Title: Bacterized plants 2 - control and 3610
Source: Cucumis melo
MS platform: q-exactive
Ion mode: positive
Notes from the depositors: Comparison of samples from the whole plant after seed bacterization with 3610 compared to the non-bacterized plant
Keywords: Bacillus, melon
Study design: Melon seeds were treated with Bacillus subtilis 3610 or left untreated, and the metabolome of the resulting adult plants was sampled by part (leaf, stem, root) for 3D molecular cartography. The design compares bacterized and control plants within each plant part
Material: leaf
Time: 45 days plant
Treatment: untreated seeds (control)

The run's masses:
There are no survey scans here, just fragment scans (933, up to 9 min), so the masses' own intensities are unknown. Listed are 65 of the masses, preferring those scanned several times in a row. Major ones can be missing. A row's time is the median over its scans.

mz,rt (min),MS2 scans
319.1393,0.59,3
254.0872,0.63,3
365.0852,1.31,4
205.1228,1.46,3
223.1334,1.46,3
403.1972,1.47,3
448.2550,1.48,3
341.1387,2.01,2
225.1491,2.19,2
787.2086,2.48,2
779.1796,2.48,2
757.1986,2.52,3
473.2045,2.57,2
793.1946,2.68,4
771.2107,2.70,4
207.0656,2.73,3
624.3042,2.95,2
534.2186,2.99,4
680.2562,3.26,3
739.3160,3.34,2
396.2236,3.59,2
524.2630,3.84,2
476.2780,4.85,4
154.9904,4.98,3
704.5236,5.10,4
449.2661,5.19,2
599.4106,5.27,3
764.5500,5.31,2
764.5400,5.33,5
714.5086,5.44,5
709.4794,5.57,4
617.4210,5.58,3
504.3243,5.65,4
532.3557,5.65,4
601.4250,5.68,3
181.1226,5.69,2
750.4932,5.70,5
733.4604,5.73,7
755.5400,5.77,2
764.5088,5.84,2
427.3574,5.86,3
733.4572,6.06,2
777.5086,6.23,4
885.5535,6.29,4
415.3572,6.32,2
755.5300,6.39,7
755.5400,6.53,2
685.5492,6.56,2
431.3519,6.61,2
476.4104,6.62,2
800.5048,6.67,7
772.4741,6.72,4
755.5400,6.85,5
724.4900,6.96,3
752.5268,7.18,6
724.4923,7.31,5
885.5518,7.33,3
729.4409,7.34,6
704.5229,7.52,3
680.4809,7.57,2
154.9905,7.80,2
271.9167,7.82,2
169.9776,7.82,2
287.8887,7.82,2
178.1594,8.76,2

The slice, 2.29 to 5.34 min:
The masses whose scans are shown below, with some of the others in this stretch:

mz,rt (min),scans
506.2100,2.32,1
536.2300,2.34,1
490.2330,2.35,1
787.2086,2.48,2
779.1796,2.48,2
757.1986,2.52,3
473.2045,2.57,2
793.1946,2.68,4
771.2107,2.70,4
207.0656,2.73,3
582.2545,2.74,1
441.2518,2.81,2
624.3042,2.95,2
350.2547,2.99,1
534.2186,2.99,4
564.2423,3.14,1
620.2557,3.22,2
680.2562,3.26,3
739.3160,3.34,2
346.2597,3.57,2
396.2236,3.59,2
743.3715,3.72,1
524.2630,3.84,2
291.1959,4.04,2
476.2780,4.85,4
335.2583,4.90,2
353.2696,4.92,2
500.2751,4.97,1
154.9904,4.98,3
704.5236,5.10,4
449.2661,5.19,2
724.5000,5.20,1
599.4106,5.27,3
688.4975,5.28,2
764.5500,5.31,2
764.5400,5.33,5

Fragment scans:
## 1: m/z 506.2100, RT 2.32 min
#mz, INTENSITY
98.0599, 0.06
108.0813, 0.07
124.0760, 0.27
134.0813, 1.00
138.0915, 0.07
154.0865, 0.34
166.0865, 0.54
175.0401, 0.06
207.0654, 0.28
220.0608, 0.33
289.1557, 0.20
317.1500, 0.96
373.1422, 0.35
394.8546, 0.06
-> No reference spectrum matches. No formula scored well. Small ions: 154.0865 C8H12NO2+, 138.0915 C8H12NO+, 134.0813 C5H12NO3+, 124.0760 C7H10NO+, 108.0813 C7H10N+, 98.0599 C5H8NO+.

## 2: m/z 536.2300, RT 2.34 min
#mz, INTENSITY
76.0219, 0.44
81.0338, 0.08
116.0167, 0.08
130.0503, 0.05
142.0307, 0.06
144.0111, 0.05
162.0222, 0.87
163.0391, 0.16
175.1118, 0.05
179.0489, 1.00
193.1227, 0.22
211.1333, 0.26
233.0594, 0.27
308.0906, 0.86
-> Likely formula C22H37N3O10S ([M+H]+, ion C22H38N3O10S+).
Peaks: 308.0906 = C10H18N3O6S+; 211.1333 = C12H19O3+; 193.1227 = C12H17O2+; 175.1118 = C12H15O+; 163.0391 = C9H7O3+; 162.0222 = C5H8NO3S+; 144.0111 = C5H6NO2S+; 130.0503 = C5H8NO3+; 116.0167 = C4H6NOS+; 81.0338 = C5H5O+; 76.0219 = C2H6NS+

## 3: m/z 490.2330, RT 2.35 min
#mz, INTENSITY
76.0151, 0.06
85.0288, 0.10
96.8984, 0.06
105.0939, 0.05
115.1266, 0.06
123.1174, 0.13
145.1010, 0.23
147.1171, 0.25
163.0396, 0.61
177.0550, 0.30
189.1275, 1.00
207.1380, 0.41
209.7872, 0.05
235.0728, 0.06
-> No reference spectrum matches. No formula scored well. Small ions: 147.1171 C11H15+, 145.1010 C11H13+, 123.1174 C9H15+, 85.0288 C4H5O2+.

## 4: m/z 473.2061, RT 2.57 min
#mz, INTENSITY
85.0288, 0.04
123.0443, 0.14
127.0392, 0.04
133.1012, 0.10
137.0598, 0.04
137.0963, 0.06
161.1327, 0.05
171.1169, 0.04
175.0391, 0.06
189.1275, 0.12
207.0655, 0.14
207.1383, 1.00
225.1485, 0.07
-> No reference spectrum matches. No formula scored well. Small ions: 161.1327 C12H17+, 137.0963 C9H13O+, 133.1012 C10H13+, 123.0443 C7H7O2+.

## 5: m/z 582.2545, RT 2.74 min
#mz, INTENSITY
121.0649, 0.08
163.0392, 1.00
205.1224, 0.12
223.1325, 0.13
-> Best ion formula, uncertain: C28H40NO12+.
Peaks: 223.1325 = C13H19O3+; 205.1224 = C13H17O2+; 163.0392 = C9H7O3+; 121.0649 = C8H9O+

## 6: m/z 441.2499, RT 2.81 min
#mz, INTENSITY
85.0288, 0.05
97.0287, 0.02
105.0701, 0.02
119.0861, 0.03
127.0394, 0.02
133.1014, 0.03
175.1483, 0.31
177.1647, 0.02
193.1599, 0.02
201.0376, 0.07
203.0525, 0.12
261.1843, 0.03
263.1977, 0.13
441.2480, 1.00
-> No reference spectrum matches. No formula scored well. Small ions: 133.1014 C10H13+, 127.0394 C6H7O3+, 119.0861 C9H11+, 105.0701 C8H9+, 97.0287 C5H5O2+, 85.0288 C4H5O2+.

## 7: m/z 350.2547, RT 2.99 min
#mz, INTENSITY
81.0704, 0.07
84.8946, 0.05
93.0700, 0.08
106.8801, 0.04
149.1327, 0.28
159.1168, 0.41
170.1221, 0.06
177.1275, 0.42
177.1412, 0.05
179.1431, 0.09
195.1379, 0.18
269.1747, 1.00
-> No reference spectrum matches. Ranked ion formulas (unconfirmed): C17H36NO6+, score 0.82. Top candidate: [M+NH4]+ of C17H32O6. Assuming C17H36NO6+: peaks explained: 269.1747 C15H25O4+, 179.1431 C12H19O+, 177.1275 C12H17O+, 159.1168 C12H15+, 149.1327 C11H17+, 93.0700 C7H9+, 81.0704 C6H9+.

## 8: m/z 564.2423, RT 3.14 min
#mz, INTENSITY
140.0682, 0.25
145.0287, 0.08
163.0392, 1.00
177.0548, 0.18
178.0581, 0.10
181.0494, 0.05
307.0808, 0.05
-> Likely formula C28H34O11 ([M+NH4]+, ion C28H38NO11+).
Peaks: 307.0808 = C15H15O7+; 181.0494 = C9H9O4+; 177.0548 = C10H9O3+; 163.0392 = C9H7O3+; 145.0287 = C9H5O2+

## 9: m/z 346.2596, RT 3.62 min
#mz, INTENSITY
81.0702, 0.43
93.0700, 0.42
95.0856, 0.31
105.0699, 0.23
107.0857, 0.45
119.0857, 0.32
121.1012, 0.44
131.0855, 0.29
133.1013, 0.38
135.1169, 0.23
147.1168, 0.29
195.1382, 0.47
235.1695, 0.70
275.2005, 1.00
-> A weak lead: FA 18:2;O3, C18H32O5, [M+NH4]+.
Peaks: 275.2005 = C18H27O2+; 235.1695 = C15H23O2+; 147.1168 = C11H15+; 135.1169 = C10H15+; 133.1013 = C10H13+; 131.0855 = C10H11+; 121.1012 = C9H13+; 119.0857 = C9H11+; 107.0857 = C8H11+; 105.0699 = C8H9+; 95.0856 = C7H11+; 93.0700 = C7H9+; 81.0702 = C6H9+

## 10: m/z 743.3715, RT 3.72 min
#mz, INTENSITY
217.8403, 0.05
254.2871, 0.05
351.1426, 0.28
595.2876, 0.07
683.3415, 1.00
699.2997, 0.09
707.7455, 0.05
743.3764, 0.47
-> Best ion formula, uncertain: C36H56NO15+. What was isolated is the M+1 isotope of that ion.

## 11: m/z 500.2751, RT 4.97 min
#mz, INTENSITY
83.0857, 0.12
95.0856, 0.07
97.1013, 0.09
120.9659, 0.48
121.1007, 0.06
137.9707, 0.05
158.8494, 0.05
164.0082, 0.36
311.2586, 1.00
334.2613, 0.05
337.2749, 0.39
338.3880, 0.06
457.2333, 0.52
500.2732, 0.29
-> Probably LPE 18:2, C23H44NO7P, as [M+Na]+. A better scan would help confirm this.
Peaks: 500.2732 = precursor; 457.2333 = C21H39NaO7P+ (C2H5N lost); 337.2749 = C21H37O3+ (C2H7NNaO4P lost); 311.2586 = C19H35O3+ (C4H9NNaO4P lost); 164.0082 = C2H8NNaO4P+; 121.1007 = C9H13+; 97.1013 = C7H13+; 95.0856 = C7H11+; 83.0857 = C6H11+

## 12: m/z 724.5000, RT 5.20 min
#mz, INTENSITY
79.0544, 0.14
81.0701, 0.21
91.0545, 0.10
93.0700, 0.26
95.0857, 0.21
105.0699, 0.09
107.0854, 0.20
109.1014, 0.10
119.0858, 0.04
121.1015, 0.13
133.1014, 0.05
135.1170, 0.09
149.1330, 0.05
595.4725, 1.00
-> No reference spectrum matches. Ranked ion formulas (unconfirmed): C40H70NO10+, score 0.89. Assuming C40H70NO10+: fragment formulas: 595.4725 C39H63O4+, 149.1330 C11H17+, 135.1170 C10H15+, 133.1014 C10H13+, 121.1015 C9H13+, 119.0858 C9H11+, 109.1014 C8H13+, 107.0854 C8H11+, 105.0699 C8H9+, 95.0857 C7H11+, 93.0700 C7H9+, 91.0545 C7H7+, 81.0701 C6H9+, 79.0544 C6H7+.

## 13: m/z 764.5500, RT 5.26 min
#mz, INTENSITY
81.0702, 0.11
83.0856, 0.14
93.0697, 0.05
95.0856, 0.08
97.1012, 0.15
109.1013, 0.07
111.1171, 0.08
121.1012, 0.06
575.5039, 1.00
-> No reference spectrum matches. No formula scored well. Small ions: 121.1012 C9H13+, 111.1171 C8H15+, 109.1013 C8H13+, 97.1012 C7H13+, 95.0856 C7H11+, 83.0856 C6H11+, 81.0702 C6H9+.

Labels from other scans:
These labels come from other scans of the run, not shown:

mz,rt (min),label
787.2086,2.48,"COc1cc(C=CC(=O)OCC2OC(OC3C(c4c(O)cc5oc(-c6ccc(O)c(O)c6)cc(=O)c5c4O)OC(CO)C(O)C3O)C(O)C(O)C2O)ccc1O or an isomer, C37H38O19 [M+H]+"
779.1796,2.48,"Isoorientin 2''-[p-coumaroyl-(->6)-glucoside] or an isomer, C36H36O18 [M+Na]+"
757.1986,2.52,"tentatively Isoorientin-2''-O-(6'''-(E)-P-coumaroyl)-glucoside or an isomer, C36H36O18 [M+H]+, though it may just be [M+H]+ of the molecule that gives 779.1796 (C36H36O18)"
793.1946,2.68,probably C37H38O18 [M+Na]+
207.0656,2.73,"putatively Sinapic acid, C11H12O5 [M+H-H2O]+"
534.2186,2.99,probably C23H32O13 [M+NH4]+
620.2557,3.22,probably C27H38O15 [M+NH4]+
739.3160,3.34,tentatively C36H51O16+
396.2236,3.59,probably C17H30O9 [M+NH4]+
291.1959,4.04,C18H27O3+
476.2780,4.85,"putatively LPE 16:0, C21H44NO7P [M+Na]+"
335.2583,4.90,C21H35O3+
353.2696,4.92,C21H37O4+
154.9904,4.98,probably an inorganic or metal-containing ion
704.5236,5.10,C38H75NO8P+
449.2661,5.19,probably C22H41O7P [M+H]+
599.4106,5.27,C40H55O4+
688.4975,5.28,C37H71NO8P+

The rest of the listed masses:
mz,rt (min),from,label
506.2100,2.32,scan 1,unassigned
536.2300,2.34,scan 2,probably C22H37N3O10S [M+H]+
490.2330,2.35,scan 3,unassigned
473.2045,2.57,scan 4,unassigned
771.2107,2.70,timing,probably [M+H]+ of the molecule that gives 793.1946 (C37H38O18)
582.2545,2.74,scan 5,tentatively C28H40NO12+
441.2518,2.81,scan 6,unassigned
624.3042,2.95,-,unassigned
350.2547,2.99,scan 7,unassigned
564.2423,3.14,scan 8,probably C28H34O11 [M+NH4]+
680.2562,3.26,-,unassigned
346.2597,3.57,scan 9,"tentatively FA 18:2;O3, C18H32O5 [M+NH4]+"
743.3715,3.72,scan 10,perhaps an isotope peak of C36H56NO15+
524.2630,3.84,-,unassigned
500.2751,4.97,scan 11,"likely LPE 18:2, C23H44NO7P [M+Na]+"
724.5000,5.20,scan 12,unassigned
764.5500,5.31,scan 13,unassigned
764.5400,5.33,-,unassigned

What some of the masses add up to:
- At 2.68 min, 2 masses probably come from one molecule, C37H38O18: 793.1946 [M+Na]+ and 771.2107 [M+H]+.